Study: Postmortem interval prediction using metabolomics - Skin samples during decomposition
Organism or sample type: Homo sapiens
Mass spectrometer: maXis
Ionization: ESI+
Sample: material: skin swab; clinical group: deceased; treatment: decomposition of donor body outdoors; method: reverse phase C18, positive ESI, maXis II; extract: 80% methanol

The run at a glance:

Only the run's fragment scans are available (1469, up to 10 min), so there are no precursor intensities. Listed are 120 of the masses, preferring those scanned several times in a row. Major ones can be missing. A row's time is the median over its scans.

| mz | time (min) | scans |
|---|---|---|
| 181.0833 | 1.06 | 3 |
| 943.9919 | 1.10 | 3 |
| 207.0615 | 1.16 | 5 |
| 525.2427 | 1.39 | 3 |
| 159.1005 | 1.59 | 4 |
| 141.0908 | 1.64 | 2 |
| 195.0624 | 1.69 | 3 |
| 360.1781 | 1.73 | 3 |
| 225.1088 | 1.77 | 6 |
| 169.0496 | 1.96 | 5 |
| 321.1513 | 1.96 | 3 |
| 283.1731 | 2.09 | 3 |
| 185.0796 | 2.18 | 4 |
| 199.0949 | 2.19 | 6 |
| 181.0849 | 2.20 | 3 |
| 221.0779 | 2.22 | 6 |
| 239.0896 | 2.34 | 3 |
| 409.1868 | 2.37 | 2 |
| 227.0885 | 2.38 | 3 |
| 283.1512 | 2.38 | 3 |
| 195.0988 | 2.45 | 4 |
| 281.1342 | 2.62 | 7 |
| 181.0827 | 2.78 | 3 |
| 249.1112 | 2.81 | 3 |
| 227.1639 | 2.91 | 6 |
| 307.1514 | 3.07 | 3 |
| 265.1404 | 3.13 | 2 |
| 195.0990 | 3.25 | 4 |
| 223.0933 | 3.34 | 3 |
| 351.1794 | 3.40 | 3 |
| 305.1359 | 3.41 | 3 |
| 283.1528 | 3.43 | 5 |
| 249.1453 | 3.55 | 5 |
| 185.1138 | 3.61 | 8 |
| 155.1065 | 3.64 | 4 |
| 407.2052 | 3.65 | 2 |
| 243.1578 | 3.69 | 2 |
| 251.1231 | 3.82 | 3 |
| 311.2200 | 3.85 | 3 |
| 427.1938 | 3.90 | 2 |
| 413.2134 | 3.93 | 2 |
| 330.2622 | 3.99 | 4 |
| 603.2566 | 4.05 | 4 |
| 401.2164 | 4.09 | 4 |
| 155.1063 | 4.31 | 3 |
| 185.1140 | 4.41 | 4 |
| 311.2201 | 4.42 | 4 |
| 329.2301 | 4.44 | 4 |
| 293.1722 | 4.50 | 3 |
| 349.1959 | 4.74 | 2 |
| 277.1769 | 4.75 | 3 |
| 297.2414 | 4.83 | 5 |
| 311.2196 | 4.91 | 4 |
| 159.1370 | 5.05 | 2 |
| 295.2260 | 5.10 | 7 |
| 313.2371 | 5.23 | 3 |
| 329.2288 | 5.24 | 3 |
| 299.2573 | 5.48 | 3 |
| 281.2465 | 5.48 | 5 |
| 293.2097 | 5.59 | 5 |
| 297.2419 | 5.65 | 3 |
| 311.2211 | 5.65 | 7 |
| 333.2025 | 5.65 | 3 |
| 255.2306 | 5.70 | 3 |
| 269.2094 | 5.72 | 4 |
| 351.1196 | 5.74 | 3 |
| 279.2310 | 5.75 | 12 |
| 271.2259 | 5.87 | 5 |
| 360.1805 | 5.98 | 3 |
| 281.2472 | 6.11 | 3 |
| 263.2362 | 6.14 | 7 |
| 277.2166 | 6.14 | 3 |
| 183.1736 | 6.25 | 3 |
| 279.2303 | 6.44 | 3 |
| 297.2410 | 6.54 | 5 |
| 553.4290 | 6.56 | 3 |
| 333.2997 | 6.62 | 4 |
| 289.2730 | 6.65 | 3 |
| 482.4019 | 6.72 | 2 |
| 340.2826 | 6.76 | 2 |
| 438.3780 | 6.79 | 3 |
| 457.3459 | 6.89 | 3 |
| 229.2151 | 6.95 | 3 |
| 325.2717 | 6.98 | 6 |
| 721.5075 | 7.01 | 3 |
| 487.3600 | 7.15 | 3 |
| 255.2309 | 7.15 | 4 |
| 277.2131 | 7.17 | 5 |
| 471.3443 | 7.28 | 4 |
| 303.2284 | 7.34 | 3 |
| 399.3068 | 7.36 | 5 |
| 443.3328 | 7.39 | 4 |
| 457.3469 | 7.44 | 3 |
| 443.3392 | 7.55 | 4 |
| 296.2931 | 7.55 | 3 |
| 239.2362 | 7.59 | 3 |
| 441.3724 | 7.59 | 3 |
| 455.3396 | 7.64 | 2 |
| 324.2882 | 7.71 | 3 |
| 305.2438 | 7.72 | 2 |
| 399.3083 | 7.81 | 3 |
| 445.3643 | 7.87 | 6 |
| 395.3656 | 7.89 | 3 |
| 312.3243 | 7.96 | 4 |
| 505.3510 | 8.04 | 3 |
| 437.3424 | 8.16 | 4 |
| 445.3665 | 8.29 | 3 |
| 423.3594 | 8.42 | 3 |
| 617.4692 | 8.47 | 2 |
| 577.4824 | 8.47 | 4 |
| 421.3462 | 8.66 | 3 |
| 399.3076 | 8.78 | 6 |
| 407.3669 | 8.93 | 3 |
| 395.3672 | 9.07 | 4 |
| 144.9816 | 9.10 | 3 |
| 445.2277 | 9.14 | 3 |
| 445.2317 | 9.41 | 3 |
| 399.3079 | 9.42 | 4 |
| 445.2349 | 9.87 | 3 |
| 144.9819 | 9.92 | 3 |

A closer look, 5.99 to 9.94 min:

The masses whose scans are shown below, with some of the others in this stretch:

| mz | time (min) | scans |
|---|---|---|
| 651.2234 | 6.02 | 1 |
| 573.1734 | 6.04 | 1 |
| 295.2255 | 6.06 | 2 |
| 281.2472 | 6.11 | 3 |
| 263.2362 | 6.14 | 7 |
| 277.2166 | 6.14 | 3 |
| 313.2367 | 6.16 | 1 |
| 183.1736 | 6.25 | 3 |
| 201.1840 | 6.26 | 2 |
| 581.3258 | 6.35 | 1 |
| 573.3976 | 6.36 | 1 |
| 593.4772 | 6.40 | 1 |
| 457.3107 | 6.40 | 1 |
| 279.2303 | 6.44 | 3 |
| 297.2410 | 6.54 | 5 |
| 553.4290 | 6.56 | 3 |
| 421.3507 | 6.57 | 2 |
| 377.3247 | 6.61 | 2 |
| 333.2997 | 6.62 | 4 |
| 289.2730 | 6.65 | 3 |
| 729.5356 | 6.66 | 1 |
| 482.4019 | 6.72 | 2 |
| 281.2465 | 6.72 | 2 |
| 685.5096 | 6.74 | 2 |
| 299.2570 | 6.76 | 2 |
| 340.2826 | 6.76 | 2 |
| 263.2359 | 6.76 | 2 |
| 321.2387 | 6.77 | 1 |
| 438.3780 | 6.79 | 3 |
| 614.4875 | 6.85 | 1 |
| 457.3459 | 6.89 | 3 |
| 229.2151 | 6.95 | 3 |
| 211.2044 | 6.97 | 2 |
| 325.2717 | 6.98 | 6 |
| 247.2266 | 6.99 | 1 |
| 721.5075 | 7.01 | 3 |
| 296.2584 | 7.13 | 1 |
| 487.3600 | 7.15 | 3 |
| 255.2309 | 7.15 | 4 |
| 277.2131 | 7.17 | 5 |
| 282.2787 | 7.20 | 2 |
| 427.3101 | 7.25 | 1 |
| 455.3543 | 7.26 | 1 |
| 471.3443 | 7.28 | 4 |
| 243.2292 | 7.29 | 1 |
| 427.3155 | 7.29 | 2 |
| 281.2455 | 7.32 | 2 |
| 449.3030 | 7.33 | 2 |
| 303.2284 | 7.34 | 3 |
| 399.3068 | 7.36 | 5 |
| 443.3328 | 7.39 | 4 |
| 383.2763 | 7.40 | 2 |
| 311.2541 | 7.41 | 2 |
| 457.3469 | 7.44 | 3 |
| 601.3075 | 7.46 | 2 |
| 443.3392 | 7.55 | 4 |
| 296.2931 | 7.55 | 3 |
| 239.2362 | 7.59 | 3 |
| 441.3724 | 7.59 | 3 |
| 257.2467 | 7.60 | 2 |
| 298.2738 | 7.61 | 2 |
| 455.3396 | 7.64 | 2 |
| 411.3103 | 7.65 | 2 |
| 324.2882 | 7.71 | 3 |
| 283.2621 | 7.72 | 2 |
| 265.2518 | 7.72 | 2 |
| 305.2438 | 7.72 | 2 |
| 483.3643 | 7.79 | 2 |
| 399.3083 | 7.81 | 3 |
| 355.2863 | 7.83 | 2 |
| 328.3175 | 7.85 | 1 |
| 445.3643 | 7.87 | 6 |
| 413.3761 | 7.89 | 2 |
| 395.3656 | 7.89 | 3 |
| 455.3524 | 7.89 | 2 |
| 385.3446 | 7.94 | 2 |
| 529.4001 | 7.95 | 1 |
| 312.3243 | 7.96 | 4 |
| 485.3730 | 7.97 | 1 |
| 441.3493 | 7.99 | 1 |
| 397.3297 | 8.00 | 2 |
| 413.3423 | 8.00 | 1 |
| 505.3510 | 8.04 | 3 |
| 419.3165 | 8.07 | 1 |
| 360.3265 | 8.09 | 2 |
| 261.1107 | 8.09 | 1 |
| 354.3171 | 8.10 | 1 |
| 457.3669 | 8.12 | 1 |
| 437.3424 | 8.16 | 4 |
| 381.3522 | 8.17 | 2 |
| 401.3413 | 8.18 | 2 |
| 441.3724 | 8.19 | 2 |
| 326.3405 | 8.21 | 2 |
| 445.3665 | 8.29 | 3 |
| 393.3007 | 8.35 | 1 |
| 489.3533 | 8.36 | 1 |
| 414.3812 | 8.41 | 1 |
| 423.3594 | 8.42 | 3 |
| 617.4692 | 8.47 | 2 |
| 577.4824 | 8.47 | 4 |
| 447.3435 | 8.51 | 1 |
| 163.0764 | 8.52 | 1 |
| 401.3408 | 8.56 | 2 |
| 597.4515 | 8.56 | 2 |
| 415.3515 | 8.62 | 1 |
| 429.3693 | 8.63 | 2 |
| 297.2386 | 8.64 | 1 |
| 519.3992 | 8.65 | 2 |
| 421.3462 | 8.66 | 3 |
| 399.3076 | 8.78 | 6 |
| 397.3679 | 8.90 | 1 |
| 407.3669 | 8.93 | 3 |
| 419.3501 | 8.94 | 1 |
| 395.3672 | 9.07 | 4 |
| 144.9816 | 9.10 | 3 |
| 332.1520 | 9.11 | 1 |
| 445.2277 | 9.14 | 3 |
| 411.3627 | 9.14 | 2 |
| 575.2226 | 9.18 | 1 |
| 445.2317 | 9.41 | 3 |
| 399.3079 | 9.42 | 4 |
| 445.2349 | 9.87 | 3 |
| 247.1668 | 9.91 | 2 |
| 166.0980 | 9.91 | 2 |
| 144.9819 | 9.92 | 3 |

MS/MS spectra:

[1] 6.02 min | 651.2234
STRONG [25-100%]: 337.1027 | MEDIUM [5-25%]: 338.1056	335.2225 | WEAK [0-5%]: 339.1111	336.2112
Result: The ion is C36H36NaO10+. (p = 0.98)

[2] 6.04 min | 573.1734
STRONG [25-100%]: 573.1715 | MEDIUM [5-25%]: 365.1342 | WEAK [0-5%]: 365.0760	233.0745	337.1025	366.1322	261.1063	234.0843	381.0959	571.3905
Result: Ion C30H30NaO10+, likely [M+Na]+ of C30H30O10; structure open. This scan alone may not settle the call. (p = 0.71).
Chance of each structure for C30H30O10 [M+Na]+: O=C(OCCOCCOC(=O)c1ccccc1C(=O)OCCOCCOC(=O)c1ccccc1)c1ccccc1 (in silico) (0.13); none of these (0.87)
Assigned peaks: 573.1715: precursor; 365.0760: C22H14NaO4+

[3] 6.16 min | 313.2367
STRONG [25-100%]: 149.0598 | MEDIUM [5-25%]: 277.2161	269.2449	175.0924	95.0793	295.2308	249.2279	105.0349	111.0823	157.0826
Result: Ion formula probably C18H33O4+. (p = 0.58).
Chance of each structure for C18H32O4 [M+H]+: 9,10-Dioxo-octadecanoic acid, CCCCCCCCC(=O)C(=O)CCCCCCCC(=O)O (0.04); 9-(3-heptanoyloxiran-2-yl)nonanoic acid, CCCCCCC(=O)C1OC1CCCCCCCCC(=O)O (0.03); none of these (0.93)
Assigned peaks: 277.2161: C18H29O2+ loss of 2 H2O; 269.2449: C17H33O2+ loss of CO2; 149.0598: C9H9O2+; 111.0823: C7H11O+; 105.0349: C7H5O+

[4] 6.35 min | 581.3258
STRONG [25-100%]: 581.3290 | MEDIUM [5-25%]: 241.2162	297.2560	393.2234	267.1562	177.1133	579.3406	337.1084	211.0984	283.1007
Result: Ion formula probably C29H50NaO10+.
Assigned peaks: 581.3290: precursor; 337.1084: C11H22NaO10+; 283.1007: C10H19O9+; 241.2162: C15H29O2+; 211.0984: C11H15O4+; 177.1133: C8H17O4+

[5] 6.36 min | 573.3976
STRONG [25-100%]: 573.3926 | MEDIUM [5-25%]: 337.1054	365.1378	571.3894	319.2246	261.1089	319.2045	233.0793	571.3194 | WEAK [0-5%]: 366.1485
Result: Not annotated.

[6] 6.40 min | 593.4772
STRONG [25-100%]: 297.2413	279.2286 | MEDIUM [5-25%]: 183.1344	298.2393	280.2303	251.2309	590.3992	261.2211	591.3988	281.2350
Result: The ion is C36H65O6+. Some main peaks are unassigned, so the spectrum may be mixed.

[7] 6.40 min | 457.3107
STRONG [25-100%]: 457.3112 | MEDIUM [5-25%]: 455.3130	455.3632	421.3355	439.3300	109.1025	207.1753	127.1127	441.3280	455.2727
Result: Precursor loses HCl to 421.3355. Fragments with one fitting formula: 109.1025 C8H13+.

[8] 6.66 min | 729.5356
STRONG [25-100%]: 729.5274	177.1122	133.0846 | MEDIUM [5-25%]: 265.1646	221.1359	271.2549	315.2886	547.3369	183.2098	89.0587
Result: Ion formula probably C37H77O13+. (p = 0.64).
Chance of each structure for C37H76O13 [M+H]+: CCCCCCCCCCCCCOCCOCCOCCOCCOCCOCCOCCOCCOCCOCCOCCOCCO (0.14); CC(C)CCCCCCCCCCOCCOCCOCCOCCOCCOCCOCCOCCOCCOCCOCCOCCO (0.05); CCCCCCCC(CCCCC)OCCOCCOCCOCCOCCOCCOCCOCCOCCOCCOCCOCCO (0.04); none of these (0.77)
Assigned peaks: 547.3369: C24H51O13+ loss of C13H26; 315.2886: C19H39O3+; 265.1646: C12H25O6+; 183.2098: C13H27+; 177.1122: C8H17O4+; 133.0846: C6H13O3+; 89.0587: C4H9O2+

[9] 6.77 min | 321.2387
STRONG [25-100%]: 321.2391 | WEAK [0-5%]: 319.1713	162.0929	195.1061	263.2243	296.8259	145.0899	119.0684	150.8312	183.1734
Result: Ion formula probably C20H33O3+. This scan alone may not settle the call.

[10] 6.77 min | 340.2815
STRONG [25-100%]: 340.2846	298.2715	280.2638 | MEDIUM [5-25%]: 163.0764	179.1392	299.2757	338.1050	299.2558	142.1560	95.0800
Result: Ion formula probably C20H38NO3+. This scan alone may not settle the call. (p = 0.78).
Assigned peaks: 340.2846: precursor; 299.2558: C18H35O3+ loss of C2H3N; 298.2715: C18H36NO2+ loss of C2H2O; 280.2638: C18H34NO+ loss of C2H4O2; 163.0764: C10H11O2+

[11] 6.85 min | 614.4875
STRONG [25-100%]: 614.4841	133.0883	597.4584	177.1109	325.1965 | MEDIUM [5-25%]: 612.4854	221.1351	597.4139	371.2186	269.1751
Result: Ion formula probably C31H68NO10+. This scan alone may not settle the call.

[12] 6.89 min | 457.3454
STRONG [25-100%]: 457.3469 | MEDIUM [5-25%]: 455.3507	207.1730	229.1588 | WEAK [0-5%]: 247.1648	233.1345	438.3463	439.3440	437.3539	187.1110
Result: Unassigned.

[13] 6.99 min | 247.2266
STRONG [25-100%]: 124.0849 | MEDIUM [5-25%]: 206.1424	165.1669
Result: Ion formula probably C14H31O3+. Another ion of the same compound would help confirm this. Some main peaks are unassigned, so the spectrum may be mixed.

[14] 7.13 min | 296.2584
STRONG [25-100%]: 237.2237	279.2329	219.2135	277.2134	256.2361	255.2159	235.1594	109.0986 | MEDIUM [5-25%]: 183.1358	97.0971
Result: Ion formula probably C18H34NO2+. Some main peaks are unassigned, so the spectrum may be mixed.

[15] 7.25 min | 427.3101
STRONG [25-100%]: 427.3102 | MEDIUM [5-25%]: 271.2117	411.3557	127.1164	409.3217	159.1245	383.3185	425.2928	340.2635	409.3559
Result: Precursor loses CO2 to 383.3185.

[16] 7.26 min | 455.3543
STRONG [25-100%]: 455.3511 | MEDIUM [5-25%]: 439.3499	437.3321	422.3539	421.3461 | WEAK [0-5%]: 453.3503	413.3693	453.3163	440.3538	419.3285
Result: Ion formula probably C30H47O3+. This scan alone may not settle the call.

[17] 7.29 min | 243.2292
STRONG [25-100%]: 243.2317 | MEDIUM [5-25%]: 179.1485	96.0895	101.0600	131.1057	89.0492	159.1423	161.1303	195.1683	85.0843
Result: Ion formula probably C15H31O2+. This scan alone may not settle the call.

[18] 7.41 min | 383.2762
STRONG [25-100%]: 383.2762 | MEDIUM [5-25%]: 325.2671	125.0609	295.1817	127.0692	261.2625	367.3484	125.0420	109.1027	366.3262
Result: Fragments with one fitting formula: 109.1027 C8H13+.

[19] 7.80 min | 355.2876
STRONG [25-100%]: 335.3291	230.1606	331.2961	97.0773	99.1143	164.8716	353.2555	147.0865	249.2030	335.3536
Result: Fragments with one fitting formula: 97.0773 C5H9N2+.

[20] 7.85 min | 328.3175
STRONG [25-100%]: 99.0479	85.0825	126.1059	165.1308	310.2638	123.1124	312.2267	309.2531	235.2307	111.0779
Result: Ion formula probably C20H42NO2+. This scan alone may not settle the call.

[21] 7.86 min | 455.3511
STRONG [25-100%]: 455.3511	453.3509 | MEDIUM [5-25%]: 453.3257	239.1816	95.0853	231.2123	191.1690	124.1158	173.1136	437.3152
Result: Ion formula probably C30H47O3+. This scan alone may not settle the call. Some main peaks are unassigned, so the spectrum may be mixed.

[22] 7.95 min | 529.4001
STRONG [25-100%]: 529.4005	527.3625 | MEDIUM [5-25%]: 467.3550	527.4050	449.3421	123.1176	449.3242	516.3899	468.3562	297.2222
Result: Ion formula probably C30H55O7+. What was isolated is the M+2 isotope of that ion.

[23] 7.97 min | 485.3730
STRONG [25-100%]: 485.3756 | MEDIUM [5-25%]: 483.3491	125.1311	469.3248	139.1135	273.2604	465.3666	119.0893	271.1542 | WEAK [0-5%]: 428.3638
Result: Precursor loses HF to 465.3666. Fragments with one fitting formula: 139.1135 C9H15O+, 125.1311 C9H17+.

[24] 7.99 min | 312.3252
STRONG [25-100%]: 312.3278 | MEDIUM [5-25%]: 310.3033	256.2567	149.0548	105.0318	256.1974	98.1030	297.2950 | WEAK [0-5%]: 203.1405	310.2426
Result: Ion formula probably C20H42NO+. This scan alone may not settle the call.

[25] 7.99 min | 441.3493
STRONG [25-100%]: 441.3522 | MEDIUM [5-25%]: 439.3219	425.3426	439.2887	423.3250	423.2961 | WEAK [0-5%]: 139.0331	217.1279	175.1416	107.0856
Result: Unassigned.

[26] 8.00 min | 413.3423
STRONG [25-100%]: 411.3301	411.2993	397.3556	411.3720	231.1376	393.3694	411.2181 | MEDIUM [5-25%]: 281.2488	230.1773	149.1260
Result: Ion formula probably C28H45O2+. This scan alone may not settle the call. Some main peaks are unassigned, so the spectrum may be mixed.

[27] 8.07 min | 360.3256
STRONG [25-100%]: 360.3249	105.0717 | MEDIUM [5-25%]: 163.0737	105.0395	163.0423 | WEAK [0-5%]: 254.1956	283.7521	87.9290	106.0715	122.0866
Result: The ion is C24H42NO+. This scan alone may not settle the call.

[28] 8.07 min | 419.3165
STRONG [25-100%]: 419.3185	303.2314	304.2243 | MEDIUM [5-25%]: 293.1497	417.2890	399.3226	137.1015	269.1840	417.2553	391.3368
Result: Ion formula probably C24H44NaO4+. Another ion of the same compound would help confirm this. Some main peaks are unassigned, so the spectrum may be mixed.

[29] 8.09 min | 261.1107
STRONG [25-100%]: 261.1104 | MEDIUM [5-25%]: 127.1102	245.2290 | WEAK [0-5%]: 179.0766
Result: Ion formula probably C13H18NaO4+. Another ion of the same compound would help confirm this.

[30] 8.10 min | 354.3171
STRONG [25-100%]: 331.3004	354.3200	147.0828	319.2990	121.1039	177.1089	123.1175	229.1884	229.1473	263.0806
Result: Fragments with one fitting formula: 123.1175 C9H15+.

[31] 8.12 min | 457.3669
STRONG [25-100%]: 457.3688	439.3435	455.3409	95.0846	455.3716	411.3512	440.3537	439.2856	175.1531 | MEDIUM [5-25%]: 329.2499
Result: Ion formula probably C30H49O3+. Some main peaks are unassigned, so the spectrum may be mixed.

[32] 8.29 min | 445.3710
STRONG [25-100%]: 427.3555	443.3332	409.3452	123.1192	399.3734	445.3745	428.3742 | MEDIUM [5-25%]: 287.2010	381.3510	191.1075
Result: Ion formula probably C29H49O3+. This scan alone may not settle the call.

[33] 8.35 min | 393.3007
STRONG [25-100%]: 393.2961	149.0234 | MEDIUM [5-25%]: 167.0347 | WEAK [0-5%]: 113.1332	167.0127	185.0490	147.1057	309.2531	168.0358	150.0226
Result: Ion formula probably C24H41O4+. (p = 0.53).
Assigned peaks: 393.2961: precursor; 167.0347: C8H7O4+; 149.0234: C8H5O3+; 113.1332: C8H17+

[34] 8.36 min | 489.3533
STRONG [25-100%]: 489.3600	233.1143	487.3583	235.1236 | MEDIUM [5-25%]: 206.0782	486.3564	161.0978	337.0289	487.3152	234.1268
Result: The ion is C28H50NaO5+. This scan alone may not settle the call.

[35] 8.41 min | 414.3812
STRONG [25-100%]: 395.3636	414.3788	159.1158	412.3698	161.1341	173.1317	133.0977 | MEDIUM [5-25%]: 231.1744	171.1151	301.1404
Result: No confident match or formula.

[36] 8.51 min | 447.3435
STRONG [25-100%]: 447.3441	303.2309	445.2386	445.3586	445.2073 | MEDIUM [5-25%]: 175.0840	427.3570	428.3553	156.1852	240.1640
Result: Ion formula probably C26H48NaO4+. Another ion of the same compound would help confirm this.

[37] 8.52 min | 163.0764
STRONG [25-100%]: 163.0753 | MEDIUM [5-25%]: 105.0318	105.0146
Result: Ion C10H11O2+, likely [M+H]+ of C10H10O2; structure open. This scan alone may not settle the call. (p = 0.81).
Chance of each structure for C10H10O2 [M+H]+: Benzoylacetone, CC(=O)CC(=O)c1ccccc1 (0.39); Allyl benzoate, C=CCOC(=O)c1ccccc1 (0.13); none of these (0.48)
Assigned peaks: 163.0753: precursor; 105.0318: C7H5O+ loss of C3H6O

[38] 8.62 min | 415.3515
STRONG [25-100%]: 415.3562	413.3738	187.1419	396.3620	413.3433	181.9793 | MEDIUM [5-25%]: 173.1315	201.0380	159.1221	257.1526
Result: Ion formula probably C28H47O2+. This scan alone may not settle the call. Some main peaks are unassigned, so the spectrum may be mixed.

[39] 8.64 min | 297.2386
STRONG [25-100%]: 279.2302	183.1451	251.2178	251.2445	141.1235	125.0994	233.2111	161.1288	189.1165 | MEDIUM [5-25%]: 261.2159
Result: Ion formula probably C18H33O3+. This scan alone may not settle the call. Some main peaks are unassigned, so the spectrum may be mixed.

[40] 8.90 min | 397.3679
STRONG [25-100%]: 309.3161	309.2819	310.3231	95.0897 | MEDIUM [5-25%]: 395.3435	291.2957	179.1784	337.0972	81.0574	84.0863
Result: Ion formula probably C25H49O3+. Another ion of the same compound would help confirm this. (p = 0.74).
Assigned peaks: 309.3161: C21H41O+ loss of C4H8O2; 309.2819: C20H37O2+ loss of C5H12O; 179.1784: C13H23+

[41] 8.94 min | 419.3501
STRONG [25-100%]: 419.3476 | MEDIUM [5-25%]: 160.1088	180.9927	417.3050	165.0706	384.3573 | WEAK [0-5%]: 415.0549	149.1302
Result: Ion formula probably C27H47O3+. This scan alone may not settle the call.

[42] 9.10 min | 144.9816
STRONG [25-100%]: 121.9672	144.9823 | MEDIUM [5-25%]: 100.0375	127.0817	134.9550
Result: Ion formula probably C2H7ClO3P+. Some main peaks are unassigned, so the spectrum may be mixed.

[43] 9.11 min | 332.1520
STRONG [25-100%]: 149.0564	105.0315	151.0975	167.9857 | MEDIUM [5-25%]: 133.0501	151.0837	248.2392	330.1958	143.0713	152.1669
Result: The ion is C18H22NO5+. This scan alone may not settle the call. Some main peaks are unassigned, so the spectrum may be mixed.

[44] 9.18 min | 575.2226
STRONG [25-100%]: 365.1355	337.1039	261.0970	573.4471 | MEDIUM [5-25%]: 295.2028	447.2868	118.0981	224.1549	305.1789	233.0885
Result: Ion C31H36NaO9+, likely [M+Na]+ of C31H36O9; structure open. This scan alone may not settle the call. (p = 0.72)

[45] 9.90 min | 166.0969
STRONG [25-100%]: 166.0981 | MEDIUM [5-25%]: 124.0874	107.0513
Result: Ion formula probably C8H12N3O+. (p = 0.65).
Assigned peaks: 166.0981: precursor; 124.0874: C6H10N3+ loss of C2H2O

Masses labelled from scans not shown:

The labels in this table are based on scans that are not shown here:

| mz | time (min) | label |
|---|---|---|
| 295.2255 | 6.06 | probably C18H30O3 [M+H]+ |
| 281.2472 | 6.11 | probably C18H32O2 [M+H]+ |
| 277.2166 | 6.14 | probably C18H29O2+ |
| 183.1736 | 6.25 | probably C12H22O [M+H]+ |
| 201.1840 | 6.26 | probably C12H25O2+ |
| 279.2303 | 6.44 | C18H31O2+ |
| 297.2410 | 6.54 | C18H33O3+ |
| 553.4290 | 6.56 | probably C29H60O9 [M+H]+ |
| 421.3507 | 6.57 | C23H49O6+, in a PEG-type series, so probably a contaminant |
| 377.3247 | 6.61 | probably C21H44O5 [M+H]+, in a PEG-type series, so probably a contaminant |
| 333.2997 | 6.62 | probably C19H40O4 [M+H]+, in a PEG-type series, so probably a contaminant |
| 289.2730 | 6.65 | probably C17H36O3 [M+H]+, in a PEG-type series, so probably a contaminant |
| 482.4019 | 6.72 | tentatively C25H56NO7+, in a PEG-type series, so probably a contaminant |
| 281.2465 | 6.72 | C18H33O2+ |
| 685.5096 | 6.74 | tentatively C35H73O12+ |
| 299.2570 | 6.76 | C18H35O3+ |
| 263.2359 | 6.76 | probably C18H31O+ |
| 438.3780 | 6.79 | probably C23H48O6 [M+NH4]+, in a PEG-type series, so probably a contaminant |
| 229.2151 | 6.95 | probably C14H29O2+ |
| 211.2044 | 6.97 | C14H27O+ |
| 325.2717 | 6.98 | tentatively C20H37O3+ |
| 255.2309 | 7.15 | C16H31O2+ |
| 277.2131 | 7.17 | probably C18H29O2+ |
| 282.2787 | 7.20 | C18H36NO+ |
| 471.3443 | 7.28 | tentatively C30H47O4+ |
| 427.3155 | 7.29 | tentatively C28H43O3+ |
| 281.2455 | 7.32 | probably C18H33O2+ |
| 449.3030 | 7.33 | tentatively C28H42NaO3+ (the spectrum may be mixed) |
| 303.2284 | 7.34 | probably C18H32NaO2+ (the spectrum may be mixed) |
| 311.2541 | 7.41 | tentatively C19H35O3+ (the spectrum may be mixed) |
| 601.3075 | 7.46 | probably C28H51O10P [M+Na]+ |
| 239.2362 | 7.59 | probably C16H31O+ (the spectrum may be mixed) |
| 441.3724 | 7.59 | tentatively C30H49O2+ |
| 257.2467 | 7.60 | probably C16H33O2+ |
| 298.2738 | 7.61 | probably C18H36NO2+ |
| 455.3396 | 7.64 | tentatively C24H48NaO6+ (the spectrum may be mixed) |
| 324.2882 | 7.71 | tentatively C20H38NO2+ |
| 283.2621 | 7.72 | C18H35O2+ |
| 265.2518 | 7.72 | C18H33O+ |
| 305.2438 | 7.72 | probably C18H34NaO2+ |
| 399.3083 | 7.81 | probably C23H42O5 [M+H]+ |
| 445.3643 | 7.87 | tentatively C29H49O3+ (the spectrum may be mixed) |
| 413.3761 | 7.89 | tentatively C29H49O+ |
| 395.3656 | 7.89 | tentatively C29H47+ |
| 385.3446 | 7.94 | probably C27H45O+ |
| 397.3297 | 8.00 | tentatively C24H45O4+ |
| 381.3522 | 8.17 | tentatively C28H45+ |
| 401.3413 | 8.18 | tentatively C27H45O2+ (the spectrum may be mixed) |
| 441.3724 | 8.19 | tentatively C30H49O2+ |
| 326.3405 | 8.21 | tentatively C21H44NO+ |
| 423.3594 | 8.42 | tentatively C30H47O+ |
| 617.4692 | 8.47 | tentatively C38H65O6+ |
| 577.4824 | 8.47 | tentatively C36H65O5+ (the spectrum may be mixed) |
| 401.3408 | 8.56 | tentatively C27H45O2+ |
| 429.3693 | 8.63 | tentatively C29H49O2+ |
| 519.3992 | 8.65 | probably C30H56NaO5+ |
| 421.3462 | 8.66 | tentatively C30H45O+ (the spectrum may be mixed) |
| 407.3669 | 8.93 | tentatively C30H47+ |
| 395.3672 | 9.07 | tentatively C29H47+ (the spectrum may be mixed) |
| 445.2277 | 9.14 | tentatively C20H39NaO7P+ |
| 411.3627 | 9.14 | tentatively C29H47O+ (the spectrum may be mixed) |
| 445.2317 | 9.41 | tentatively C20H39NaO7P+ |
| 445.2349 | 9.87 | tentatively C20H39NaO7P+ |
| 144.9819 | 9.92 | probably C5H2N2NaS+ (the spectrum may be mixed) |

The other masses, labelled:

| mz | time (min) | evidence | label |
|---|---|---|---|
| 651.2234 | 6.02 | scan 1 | C36H36NaO10+ |
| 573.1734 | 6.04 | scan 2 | probably C30H30O10 [M+Na]+ |
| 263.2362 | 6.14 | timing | probably [M+H-H2O]+ of the molecule that gives 281.2472 (C18H32O2) |
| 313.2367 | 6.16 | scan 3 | tentatively C18H33O4+ |
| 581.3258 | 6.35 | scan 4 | tentatively C29H50NaO10+ |
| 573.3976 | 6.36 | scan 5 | unlabelled |
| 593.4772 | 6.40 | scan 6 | probably C36H65O6+ (the spectrum may be mixed) |
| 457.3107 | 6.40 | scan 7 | unlabelled |
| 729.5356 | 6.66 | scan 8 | tentatively C37H77O13+ |
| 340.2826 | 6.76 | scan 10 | tentatively C20H38NO3+ |
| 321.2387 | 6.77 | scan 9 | tentatively C20H33O3+ |
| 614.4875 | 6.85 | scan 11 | tentatively C31H68NO10+, in a PEG-type series, so probably a contaminant |
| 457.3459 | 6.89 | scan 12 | unlabelled |
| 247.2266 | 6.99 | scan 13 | tentatively C14H31O3+ (the spectrum may be mixed) |
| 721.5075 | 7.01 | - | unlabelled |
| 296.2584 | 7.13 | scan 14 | tentatively C18H34NO2+ (the spectrum may be mixed) |
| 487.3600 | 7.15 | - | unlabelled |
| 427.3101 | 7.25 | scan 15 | unlabelled |
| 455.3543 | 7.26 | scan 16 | tentatively C30H47O3+ |
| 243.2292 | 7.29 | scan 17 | tentatively C15H31O2+ |
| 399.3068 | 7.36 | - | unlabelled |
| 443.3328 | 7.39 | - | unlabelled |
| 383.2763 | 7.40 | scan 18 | unlabelled |
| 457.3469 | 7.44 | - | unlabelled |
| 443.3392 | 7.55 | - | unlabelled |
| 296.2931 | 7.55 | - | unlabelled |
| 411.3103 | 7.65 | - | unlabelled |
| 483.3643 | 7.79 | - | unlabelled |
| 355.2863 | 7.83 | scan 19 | unlabelled |
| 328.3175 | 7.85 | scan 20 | tentatively C20H42NO2+ |
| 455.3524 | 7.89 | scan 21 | tentatively C30H47O3+ (the spectrum may be mixed) |
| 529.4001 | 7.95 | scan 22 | perhaps an isotope peak of C30H55O7+ |
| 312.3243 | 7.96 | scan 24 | tentatively C20H42NO+ |
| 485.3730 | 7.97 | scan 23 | unlabelled |
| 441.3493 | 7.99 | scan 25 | unlabelled |
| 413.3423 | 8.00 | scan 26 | tentatively C28H45O2+ (the spectrum may be mixed) |
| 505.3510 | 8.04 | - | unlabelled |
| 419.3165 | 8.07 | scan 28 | tentatively C24H44NaO4+ (the spectrum may be mixed) |
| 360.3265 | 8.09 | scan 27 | probably C24H42NO+ |
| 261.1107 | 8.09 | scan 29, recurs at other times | tentatively C13H18NaO4+ (perhaps background, or a peak's tail) |
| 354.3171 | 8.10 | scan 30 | unlabelled |
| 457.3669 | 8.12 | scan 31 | tentatively C30H49O3+ (the spectrum may be mixed) |
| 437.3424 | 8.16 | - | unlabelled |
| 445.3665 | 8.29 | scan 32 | tentatively C29H49O3+ |
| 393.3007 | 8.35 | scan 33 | tentatively C24H41O4+ |
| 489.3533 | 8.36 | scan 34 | probably C28H50NaO5+ |
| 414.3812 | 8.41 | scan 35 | unlabelled |
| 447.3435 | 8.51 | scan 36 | tentatively C26H48NaO4+ |
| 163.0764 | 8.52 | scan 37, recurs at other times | probably C10H10O2 [M+H]+ (perhaps background, or a peak's tail) |
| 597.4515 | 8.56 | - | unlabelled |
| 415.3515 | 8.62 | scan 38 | tentatively C28H47O2+ (the spectrum may be mixed) |
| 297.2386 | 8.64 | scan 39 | tentatively C18H33O3+ (the spectrum may be mixed) |
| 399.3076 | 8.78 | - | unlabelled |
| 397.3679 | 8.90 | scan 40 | tentatively C25H49O3+ |
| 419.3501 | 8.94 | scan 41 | tentatively C27H47O3+ |
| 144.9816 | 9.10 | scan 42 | tentatively C2H7ClO3P+ (the spectrum may be mixed) |
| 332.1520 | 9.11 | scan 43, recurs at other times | probably C18H22NO5+ (the spectrum may be mixed) (perhaps background, or a peak's tail) |
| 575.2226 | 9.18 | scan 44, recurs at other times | probably C31H36O9 [M+Na]+ (perhaps background, or a peak's tail) |
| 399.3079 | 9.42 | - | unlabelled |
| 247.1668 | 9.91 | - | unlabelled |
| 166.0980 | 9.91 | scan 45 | tentatively C8H12N3O+ |

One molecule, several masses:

- At 6.11 min, 2 masses probably come from one molecule, C18H32O2: 281.2472 [M+H]+ and 263.2362 [M+H-H2O]+.